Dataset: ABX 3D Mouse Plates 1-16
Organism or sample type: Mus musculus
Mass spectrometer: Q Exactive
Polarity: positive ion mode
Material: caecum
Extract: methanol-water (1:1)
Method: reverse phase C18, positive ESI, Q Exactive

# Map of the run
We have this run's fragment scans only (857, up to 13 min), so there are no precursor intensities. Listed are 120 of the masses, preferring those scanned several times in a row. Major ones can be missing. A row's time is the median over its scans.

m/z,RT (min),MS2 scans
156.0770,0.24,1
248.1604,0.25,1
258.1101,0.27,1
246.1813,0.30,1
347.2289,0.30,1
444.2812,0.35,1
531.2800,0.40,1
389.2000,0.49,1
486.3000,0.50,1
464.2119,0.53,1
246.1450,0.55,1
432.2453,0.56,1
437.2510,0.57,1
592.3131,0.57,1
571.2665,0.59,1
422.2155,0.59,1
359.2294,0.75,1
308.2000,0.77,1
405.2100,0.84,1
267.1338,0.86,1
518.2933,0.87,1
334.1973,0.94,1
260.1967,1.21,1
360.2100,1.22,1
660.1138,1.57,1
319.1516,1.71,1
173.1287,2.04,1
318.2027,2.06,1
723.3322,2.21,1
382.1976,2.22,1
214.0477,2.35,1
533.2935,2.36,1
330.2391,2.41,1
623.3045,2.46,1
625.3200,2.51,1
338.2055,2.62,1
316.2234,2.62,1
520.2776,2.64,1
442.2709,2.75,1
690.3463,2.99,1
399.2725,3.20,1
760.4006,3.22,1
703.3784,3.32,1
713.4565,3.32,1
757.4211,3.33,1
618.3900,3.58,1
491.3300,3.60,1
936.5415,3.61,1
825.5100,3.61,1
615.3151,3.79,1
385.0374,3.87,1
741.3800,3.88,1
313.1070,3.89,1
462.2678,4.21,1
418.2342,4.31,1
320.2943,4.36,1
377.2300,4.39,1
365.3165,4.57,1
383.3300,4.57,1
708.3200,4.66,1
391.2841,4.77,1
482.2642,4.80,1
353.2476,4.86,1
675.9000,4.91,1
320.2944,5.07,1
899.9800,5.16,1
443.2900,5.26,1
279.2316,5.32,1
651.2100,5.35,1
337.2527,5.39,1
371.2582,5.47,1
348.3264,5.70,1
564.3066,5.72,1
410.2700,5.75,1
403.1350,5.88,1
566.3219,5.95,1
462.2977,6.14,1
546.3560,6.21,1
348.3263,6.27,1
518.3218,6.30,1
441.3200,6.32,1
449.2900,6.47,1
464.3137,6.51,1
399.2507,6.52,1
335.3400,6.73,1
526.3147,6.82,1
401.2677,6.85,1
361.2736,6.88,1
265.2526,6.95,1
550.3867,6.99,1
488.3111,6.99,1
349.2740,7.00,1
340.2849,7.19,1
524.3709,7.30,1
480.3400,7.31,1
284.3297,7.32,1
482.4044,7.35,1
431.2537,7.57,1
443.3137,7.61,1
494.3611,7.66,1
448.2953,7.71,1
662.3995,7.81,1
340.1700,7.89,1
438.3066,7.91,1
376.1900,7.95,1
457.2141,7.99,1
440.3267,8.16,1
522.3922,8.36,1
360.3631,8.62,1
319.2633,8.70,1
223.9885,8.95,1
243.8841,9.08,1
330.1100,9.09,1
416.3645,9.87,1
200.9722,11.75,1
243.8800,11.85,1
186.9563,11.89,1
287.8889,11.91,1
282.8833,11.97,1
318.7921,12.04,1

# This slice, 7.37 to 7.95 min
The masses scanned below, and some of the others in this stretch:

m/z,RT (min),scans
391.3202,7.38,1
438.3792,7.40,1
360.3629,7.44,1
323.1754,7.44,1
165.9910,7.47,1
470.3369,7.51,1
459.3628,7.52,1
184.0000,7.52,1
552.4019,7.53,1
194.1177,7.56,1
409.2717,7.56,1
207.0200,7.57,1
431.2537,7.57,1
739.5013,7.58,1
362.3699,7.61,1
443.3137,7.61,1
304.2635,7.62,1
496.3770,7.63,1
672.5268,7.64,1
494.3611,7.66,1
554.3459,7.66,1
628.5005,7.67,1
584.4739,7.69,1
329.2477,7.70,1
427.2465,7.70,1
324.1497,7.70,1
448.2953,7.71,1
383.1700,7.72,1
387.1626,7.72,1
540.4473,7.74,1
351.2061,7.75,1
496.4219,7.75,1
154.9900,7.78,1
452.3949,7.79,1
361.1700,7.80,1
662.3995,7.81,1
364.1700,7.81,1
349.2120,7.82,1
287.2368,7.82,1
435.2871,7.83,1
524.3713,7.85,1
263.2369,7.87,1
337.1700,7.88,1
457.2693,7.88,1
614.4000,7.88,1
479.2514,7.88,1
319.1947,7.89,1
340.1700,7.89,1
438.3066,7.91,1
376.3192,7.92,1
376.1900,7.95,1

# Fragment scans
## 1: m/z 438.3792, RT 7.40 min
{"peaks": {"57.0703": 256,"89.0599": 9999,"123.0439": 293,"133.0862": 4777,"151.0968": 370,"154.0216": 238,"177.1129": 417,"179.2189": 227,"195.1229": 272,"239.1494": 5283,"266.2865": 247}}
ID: Likely formula C23H48O6 ([M+NH4]+, ion C23H52NO6+). Class: Organooxygen compounds.
Fragment ions:
m/z 239.1494 C10H23O6+
Structure candidates for C23H48O6 [M+NH4]+, most likely first:
2-[2-[2-[2-(2-tridecoxyethoxy)ethoxy]ethoxy]ethoxy]ethanol, CCCCCCCCCCCCCOCCOCCOCCOCCOCCO (0.13)
CCCCCCCCCCCC(C)OCCOCCOCCOCCOCCO (in silico) (0.08)
CCCCCCCC(CCCCC)OCCOCCOCCOCCOCCO (0.03)
none of these (0.76)

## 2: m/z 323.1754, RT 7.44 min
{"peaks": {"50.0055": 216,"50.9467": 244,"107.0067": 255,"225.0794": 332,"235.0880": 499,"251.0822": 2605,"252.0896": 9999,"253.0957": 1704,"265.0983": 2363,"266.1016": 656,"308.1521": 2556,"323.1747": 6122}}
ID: Tentatively 1-(methylamino)-4-(pentylamino)anthracene-9,10-dione, CCCCCNc1ccc(NC)c2c1C(=O)c1ccccc1C2=O or a related isomer (C20H22N2O2, [M+H]+). Class: Anthracenes.
Fragment ions:
m/z 235.0880 C15H11N2O+ (C5H12O lost)
m/z 251.0822 C15H11N2O2+ (C5H12 lost)
m/z 252.0896 C15H12N2O2+•
m/z 265.0983 C16H13N2O2+ (C4H10 lost)
m/z 308.1521 C19H20N2O2+•
m/z 323.1747 C20H23N2O2+ (precursor)
Structure candidates for C20H22N2O2 [M+H]+, most likely first:
1-(methylamino)-4-(pentylamino)anthracene-9,10-dione, CCCCCNc1ccc(NC)c2c1C(=O)c1ccccc1C2=O (0.13)
none of these (0.87)

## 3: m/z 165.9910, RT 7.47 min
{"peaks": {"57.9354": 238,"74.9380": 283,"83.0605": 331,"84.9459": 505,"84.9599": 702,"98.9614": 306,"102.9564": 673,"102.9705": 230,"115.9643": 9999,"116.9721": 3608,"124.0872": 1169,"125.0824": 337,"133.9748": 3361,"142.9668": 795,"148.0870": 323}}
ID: Reads as inorganic or metal-containing ion.

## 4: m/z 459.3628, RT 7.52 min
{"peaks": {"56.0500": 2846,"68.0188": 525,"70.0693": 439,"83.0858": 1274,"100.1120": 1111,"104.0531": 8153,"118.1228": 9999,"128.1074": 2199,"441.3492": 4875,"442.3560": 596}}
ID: Likely formula C25H50N2O3S ([M+H]+, ion C25H51N2O3S+). Class: Carboxylic acids and derivatives.
Fragment ions:
m/z 56.0500 C3H6N+
m/z 83.0858 C6H11+
m/z 100.1120 C6H14N+
m/z 104.0531 C4H10NS+
m/z 118.1228 C6H16NO+
m/z 128.1074 C7H14NO+
Structure candidates for C25H50N2O3S [M+H]+, most likely first:
CCCCCCCCCCCCCC(=O)NC(CCSC)C(=O)NC(CO)CC(C)C (in silico) (0.10)
none of these (0.90)

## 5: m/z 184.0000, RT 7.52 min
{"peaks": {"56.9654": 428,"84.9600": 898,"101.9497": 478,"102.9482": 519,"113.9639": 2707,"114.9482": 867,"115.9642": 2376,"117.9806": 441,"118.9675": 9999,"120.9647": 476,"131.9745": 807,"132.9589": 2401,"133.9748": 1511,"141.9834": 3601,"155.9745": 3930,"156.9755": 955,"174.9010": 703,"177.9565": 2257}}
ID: Reads as inorganic or metal-containing ion.

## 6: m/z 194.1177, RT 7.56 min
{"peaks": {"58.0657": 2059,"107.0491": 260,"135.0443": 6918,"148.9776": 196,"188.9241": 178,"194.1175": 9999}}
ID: [M]+ of C11H16NO2; best candidate, uncertain: (4-carboxyphenyl)methyl-trimethylazanium, C[N+](C)(C)Cc1ccc(C(=O)O)cc1.
Fragment ions:
m/z 58.0657 C3H8N+
m/z 135.0443 C8H7O2+ (C3H9N lost)
m/z 194.1175 C11H16NO2+ (precursor)
Structure candidates for C11H16NO2 [M]+, most likely first:
(4-carboxyphenyl)methyl-trimethylazanium, C[N+](C)(C)Cc1ccc(C(=O)O)cc1 (0.58)
(3-carboxyphenyl)methyl-trimethylazanium, C[N+](C)(C)Cc1cccc(C(=O)O)c1 (0.06)
none of these (0.36)

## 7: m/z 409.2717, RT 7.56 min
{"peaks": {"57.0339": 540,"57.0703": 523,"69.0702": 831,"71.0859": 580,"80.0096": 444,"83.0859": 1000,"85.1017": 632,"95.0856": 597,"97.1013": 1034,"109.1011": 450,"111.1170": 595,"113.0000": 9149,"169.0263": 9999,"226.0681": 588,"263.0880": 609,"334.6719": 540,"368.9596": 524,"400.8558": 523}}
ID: Likely formula C20H41O6P ([M+H]+, ion C20H42O6P+).
Fragment ions:
m/z 57.0339 C3H5O+
m/z 57.0703 C4H9+
m/z 69.0702 C5H9+
m/z 71.0859 C5H11+
m/z 83.0859 C6H11+
m/z 85.1017 C6H13+
m/z 95.0856 C7H11+
m/z 97.1013 C7H13+
m/z 109.1011 C8H13+
m/z 111.1170 C8H15+
m/z 113.0000 CH6O4P+
m/z 169.0263 C4H10O5P+
Structure candidates for C20H41O6P [M+H]+, most likely first:
CCCCCCCCCCCCCCCC1OCC(COP(=O)(O)OC)O1 (in silico) (0.19)
none of these (0.81)

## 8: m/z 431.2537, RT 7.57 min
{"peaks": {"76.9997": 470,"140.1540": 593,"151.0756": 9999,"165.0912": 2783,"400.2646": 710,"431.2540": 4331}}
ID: Appears at about the same time as scan 7, and the two masses fit one molecule, C20H41O6P, as [M+H]+ there and [M+Na]+ here. From this scan alone: Tentative composition C24H35N2O5+.
Fragment ions:
m/z 151.0756 C9H11O2+
m/z 165.0912 C10H13O2+
m/z 431.2540 C24H35N2O5+ (precursor)

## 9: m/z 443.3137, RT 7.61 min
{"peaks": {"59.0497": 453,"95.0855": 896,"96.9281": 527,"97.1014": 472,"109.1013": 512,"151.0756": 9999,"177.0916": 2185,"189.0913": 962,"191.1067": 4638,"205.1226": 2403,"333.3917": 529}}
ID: Likely formula C28H42O4 ([M+H]+, ion C28H43O4+). Class: Prenol lipids.
Fragment ions:
m/z 59.0497 C3H7O+
m/z 95.0855 C7H11+
m/z 97.1014 C7H13+
m/z 109.1013 C8H13+
m/z 151.0756 C9H11O2+
m/z 177.0916 C11H13O2+
m/z 189.0913 C12H13O2+
m/z 191.1067 C12H15O2+
m/z 205.1226 C13H17O2+
Structure candidates for C28H42O4 [M+H]+, most likely first:
CC(=CCCC1(C)CCc2c(C)c(O)cc(C)c2O1)CCC=C(C)CCCC(C)C(=O)O (0.14)
CC(=CCCC1(C)CCc2cc(O)c(C)c(C)c2O1)CCC=C(C)CCCC(C)C(=O)O (in silico) (0.10)
COC(=O)C(C)CCCC(C)=CCCC(C)=CCCC1(C)CCc2cc(O)cc(C)c2O1 (0.08)
COc1cc(C)c2c(c1)CCC(C)(CCC=C(C)CCC=C(C)CCCC(C)C(=O)O)O2 (0.07)
none of these (0.61)

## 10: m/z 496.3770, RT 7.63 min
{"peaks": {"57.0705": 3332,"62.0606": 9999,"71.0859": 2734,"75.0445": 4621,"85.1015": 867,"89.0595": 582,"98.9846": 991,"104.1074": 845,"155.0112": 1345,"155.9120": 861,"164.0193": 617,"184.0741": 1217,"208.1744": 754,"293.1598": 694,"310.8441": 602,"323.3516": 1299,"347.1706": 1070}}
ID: Likely formula C25H54NO6P ([M+H]+, ion C25H55NO6P+). Class: Glycerophospholipids.
Fragment ions:
m/z 57.0705 C4H9+
m/z 62.0606 C2H8NO+
m/z 71.0859 C5H11+
m/z 75.0445 C3H7O2+
m/z 85.1015 C6H13+
m/z 98.9846 H4O4P+
m/z 104.1074 C5H14NO+
m/z 155.0112 C3H8O5P+
m/z 184.0741 C5H15NO4P+

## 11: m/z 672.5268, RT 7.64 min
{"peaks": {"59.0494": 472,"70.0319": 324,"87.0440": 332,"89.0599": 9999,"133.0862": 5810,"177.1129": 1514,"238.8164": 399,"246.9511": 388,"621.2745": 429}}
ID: Likely formula C34H70O11 ([M+NH4]+, ion C34H74NO11+). Class: Organooxygen compounds.
Fragment ions:
m/z 59.0494 C3H7O+
m/z 89.0599 C4H9O2+
m/z 133.0862 C6H13O3+
m/z 177.1129 C8H17O4+
Structure candidates for C34H70O11 [M+NH4]+, most likely first:
CCCCCCCCCCCCCCOCCOCCOCCOCCOCCOCCOCCOCCOCCOCCO (0.28)
CCCCCCCCCCCCC(C)OCCOCCOCCOCCOCCOCCOCCOCCOCCOCCO (in silico) (0.05)
none of these (0.67)

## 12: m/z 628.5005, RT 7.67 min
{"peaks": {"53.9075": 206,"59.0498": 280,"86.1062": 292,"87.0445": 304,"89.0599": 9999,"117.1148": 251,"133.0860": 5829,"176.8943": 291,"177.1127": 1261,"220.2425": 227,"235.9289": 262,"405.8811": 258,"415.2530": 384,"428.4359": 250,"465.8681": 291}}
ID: Tentatively CCCCCCCCCCCCCCOCCOCCOCCOCCOCCOCCOCCOCCOCCO or a related isomer (C32H66O10, [M+NH4]+). Class: Organooxygen compounds.
Fragment ions:
m/z 89.0599 C4H9O2+
m/z 133.0860 C6H13O3+
m/z 177.1127 C8H17O4+

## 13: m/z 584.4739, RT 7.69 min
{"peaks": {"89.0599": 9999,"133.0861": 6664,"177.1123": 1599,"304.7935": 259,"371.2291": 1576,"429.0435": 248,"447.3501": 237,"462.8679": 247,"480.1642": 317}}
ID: Tentatively CCCCCCCCCCCCCCOCCOCCOCCOCCOCCOCCOCCOCCO or a related isomer (C30H62O9, [M+NH4]+). Class: Organooxygen compounds.
Fragment ions:
m/z 89.0599 C4H9O2+
m/z 133.0861 C6H13O3+
m/z 177.1123 C8H17O4+
m/z 371.2291 C16H35O9+

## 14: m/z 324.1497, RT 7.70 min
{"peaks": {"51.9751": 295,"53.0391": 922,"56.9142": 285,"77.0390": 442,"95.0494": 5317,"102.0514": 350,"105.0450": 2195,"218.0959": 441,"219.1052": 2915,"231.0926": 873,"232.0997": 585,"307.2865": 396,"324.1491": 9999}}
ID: The ion is C22H18N3+.
Fragment ions:
m/z 53.0391 C4H5+
m/z 77.0390 C6H5+
m/z 105.0450 C6H5N2+
m/z 218.0959 C16H12N+
m/z 219.1052 C16H13N+•
m/z 231.0926 C16H11N2+ (C6H7N lost)
m/z 232.0997 C16H12N2+•
m/z 324.1491 C22H18N3+ (precursor)

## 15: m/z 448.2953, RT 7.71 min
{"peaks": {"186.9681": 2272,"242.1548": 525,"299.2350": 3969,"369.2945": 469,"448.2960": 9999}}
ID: Tentative composition C28H38N3O2+.
Fragment ions:
m/z 242.1548 C16H20NO+
m/z 299.2350 C19H29N3+•
m/z 448.2960 C28H38N3O2+ (precursor)

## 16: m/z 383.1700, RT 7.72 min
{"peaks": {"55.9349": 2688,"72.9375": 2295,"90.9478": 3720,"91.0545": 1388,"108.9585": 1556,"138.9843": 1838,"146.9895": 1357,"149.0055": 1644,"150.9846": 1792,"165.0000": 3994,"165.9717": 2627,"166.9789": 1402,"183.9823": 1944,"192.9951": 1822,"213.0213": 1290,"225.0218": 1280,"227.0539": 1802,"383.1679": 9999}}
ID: Reads as iron adduct ion (FeC13H33N3O6+). A better scan would help confirm this.

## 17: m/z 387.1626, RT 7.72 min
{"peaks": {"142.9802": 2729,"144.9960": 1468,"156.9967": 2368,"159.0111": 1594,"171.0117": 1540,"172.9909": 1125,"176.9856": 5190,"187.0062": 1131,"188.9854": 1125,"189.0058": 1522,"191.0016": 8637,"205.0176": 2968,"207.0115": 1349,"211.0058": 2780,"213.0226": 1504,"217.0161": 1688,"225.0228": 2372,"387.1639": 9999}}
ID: Reads as calcium adduct ion (CaC16H31N2O4S+).

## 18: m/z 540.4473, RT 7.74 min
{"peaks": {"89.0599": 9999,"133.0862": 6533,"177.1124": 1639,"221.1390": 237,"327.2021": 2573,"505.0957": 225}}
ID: Tentatively CCCCCCCCCCCCCCOCCOCCOCCOCCOCCOCCOCCO or a related isomer (C28H58O8, [M+NH4]+). Class: Organooxygen compounds.
Fragment ions:
m/z 327.2021 C14H31O8+

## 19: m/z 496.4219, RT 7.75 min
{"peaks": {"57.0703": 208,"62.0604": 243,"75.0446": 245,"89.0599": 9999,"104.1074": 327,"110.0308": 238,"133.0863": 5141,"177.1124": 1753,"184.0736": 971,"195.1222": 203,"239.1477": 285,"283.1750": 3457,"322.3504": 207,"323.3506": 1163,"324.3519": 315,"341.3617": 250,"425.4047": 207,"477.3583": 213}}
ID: Likely formula C26H54O7 ([M+NH4]+, ion C26H58NO7+). Class: Organooxygen compounds.
Fragment ions:
m/z 283.1750 C12H27O7+

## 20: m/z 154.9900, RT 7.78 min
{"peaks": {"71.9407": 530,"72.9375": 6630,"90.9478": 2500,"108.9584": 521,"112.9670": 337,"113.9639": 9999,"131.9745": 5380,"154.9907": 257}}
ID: Reads as inorganic or metal-containing ion.

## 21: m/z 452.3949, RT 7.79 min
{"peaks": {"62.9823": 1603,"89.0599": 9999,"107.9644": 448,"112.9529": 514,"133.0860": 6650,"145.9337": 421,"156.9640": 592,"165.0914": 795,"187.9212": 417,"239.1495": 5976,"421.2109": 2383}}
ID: Likely formula C24H50O6 ([M+NH4]+, ion C24H54NO6+).
Fragment ions:
m/z 165.0914 C10H13O2+
m/z 239.1495 C10H23O6+
Structure candidates for C24H50O6 [M+NH4]+, most likely first:
CCCCCCCCCCCCCCOCCOCCOCCOCCOCCO (0.47)
none of these (0.53)

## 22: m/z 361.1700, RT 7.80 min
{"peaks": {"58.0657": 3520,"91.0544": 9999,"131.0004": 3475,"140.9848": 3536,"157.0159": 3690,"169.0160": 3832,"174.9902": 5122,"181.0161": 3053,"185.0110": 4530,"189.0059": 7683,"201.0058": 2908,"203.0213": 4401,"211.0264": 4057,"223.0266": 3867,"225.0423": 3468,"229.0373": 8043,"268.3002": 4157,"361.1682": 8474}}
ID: Reads as nickel adduct ion (NiC17H35O2S+).

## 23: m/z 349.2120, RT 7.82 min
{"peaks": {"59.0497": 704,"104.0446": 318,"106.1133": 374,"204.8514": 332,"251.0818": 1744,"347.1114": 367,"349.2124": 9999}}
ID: Tentative composition C19H29N2O4+. A better scan would help confirm this.

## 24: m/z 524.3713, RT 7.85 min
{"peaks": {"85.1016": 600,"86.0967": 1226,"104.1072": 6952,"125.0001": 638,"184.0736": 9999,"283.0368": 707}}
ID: lysophosphatidylcholine; LPC 18:0; C26H54NO7P; [M+H]+.
Fragment ions:
m/z 85.1016 C6H13+
m/z 86.0967 C5H12N+
m/z 104.1072 C5H14NO+
m/z 125.0001 C2H6O4P+
m/z 184.0736 C5H15NO4P+

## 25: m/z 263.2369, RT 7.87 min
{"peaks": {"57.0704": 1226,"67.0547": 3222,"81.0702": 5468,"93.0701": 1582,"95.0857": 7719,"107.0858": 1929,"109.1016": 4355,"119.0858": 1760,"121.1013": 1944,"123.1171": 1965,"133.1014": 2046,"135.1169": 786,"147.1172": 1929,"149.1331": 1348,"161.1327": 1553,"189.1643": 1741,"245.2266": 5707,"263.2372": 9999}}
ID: The ion is C18H31O+. Class: Fatty Acyls.
Fragment ions:
m/z 57.0704 C4H9+
m/z 67.0547 C5H7+
m/z 81.0702 C6H9+
m/z 93.0701 C7H9+
m/z 95.0857 C7H11+
m/z 107.0858 C8H11+
m/z 109.1016 C8H13+
m/z 119.0858 C9H11+
m/z 121.1013 C9H13+
m/z 123.1171 C9H15+
m/z 133.1014 C10H13+
m/z 135.1169 C10H15+
m/z 147.1172 C11H15+
m/z 149.1331 C11H17+
m/z 161.1327 C12H17+
m/z 189.1643 C14H21+ (C4H10O lost)
m/z 245.2266 C18H29+ (H2O lost)
m/z 263.2372 C18H31O+ (precursor)

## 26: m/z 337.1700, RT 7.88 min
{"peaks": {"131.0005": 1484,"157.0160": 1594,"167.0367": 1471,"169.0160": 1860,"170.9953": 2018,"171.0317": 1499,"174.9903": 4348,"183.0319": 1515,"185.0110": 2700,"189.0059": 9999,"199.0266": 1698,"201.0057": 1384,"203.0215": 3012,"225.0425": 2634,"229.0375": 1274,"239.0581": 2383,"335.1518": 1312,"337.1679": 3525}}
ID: Reads as nickel adduct ion (NiC15H35O2S+).

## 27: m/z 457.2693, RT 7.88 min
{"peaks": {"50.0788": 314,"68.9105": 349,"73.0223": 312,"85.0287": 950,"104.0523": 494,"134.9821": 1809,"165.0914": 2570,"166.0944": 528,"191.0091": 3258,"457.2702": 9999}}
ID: Likely formula C22H43O6P ([M+Na]+, ion C22H43NaO6P+).
Fragment ions:
m/z 85.0287 C4H5O2+
m/z 134.9821 CH5NaO4P+
m/z 165.0914 C10H13O2+
m/z 191.0091 C4H9NaO5P+
m/z 457.2702 C22H43NaO6P+ (precursor)
Structure candidates for C22H43O6P [M+Na]+, most likely first:
CCCCCCCCCCCCCCCCCC(=O)OCC1COP(=O)(OC)O1 (in silico) (0.10)
CCCCCCCCC=CCCCCCCCC1OCC(COP(=O)(O)OC)O1 (in silico) (0.05)
none of these (0.85)

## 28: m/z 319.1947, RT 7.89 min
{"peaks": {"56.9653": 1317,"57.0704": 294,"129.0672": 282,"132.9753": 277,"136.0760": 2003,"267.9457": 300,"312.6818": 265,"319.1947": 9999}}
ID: Reads as calcium adduct ion (CaC18H31O2+). A better scan would help confirm this.

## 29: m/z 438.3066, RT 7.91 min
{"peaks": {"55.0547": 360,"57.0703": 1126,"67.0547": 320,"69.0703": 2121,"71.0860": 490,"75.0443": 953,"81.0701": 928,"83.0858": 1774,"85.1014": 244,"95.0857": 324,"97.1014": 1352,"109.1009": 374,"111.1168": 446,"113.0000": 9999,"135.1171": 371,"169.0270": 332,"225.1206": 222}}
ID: By mass alone: 97.1014 C7H13+, 83.0858 C6H11+, 81.0701 C6H9+, 75.0443 C3H7O2+, 69.0703 C5H9+, 57.0703 C4H9+.

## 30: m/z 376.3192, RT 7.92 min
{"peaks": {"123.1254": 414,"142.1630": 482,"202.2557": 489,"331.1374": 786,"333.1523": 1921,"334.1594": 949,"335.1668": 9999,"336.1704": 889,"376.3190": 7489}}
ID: The ion is C22H43NNaO2+. This ion alone may not settle the call. Some main peaks are unassigned, so the spectrum may be mixed.

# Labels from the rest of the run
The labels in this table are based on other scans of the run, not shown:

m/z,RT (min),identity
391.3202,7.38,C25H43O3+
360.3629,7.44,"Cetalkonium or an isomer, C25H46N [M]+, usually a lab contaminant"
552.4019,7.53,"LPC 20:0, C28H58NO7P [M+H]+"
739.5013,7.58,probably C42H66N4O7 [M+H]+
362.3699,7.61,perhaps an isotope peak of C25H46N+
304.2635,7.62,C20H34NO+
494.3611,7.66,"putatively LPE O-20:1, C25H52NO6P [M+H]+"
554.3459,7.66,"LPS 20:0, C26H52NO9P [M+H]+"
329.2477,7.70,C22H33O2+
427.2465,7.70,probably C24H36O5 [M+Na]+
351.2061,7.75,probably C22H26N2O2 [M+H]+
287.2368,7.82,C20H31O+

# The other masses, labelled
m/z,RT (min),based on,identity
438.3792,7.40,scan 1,probably C23H48O6 [M+NH4]+
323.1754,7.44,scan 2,"tentatively 1-(methylamino)-4-(pentylamino)anthracene-9,10-dione or an isomer, C20H22N2O2 [M+H]+"
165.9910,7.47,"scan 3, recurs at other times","probably an inorganic or metal-containing ion (perhaps background, or a peak's tail)"
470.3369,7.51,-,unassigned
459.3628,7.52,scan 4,probably C25H50N2O3S [M+H]+
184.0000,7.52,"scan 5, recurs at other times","probably an inorganic or metal-containing ion (perhaps background, or a peak's tail)"
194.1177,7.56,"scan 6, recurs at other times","tentatively (4-carboxyphenyl)methyl-trimethylazanium, C11H16NO2 [M]+, usually a lab contaminant (perhaps background, or a peak's tail)"
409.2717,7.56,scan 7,probably C20H41O6P [M+H]+
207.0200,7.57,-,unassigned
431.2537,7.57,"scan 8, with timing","tentatively C24H35N2O5+, though it may just be [M+Na]+ of the molecule that gives 409.2717 (C20H41O6P)"
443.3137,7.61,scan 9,probably C28H42O4 [M+H]+
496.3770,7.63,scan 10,probably C25H54NO6P [M+H]+
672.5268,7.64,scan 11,"probably C34H70O11 [M+NH4]+, in a PEG-type series, so probably a contaminant"
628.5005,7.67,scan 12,"tentatively CCCCCCCCCCCCCCOCCOCCOCCOCCOCCOCCOCCOCCOCCO or an isomer, C32H66O10 [M+NH4]+, usually a lab contaminant"
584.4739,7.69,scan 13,"tentatively CCCCCCCCCCCCCCOCCOCCOCCOCCOCCOCCOCCOCCO or an isomer, C30H62O9 [M+NH4]+, usually a lab contaminant"
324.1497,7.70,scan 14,C22H18N3+
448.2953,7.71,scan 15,tentatively C28H38N3O2+
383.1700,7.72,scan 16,probably an iron adduct ion
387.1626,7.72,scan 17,probably a calcium adduct ion
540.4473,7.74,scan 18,"tentatively CCCCCCCCCCCCCCOCCOCCOCCOCCOCCOCCOCCO or an isomer, C28H58O8 [M+NH4]+, usually a lab contaminant"
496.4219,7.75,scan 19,"probably C26H54O7 [M+NH4]+, in a PEG-type series, so probably a contaminant"
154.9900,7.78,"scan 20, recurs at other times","probably an inorganic or metal-containing ion (perhaps background, or a peak's tail)"
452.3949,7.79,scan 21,"probably C24H50O6 [M+NH4]+, in a PEG-type series, so probably a contaminant"
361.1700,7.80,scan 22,probably a nickel adduct ion
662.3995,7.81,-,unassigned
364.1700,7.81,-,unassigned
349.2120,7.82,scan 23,tentatively C19H29N2O4+
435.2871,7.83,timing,probably [M+H]+ of the molecule that gives 457.2693 (C22H43O6P)
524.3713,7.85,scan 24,"LPC 18:0, C26H54NO7P [M+H]+"
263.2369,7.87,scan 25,C18H31O+
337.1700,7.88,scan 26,probably a nickel adduct ion
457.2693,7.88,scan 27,probably C22H43O6P [M+Na]+
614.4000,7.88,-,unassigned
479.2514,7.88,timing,probably [M+2Na-H]+ of the molecule that gives 457.2693 (C22H43O6P)
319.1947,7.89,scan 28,probably a calcium adduct ion
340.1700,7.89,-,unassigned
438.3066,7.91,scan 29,unassigned
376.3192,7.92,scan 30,probably C22H43NNaO2+ (the spectrum may be mixed)
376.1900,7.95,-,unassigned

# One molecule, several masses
- At 7.88 min, 3 masses probably come from one molecule, C22H43O6P: 457.2693 [M+Na]+, 435.2871 [M+H]+ and 479.2514 [M+2Na-H]+.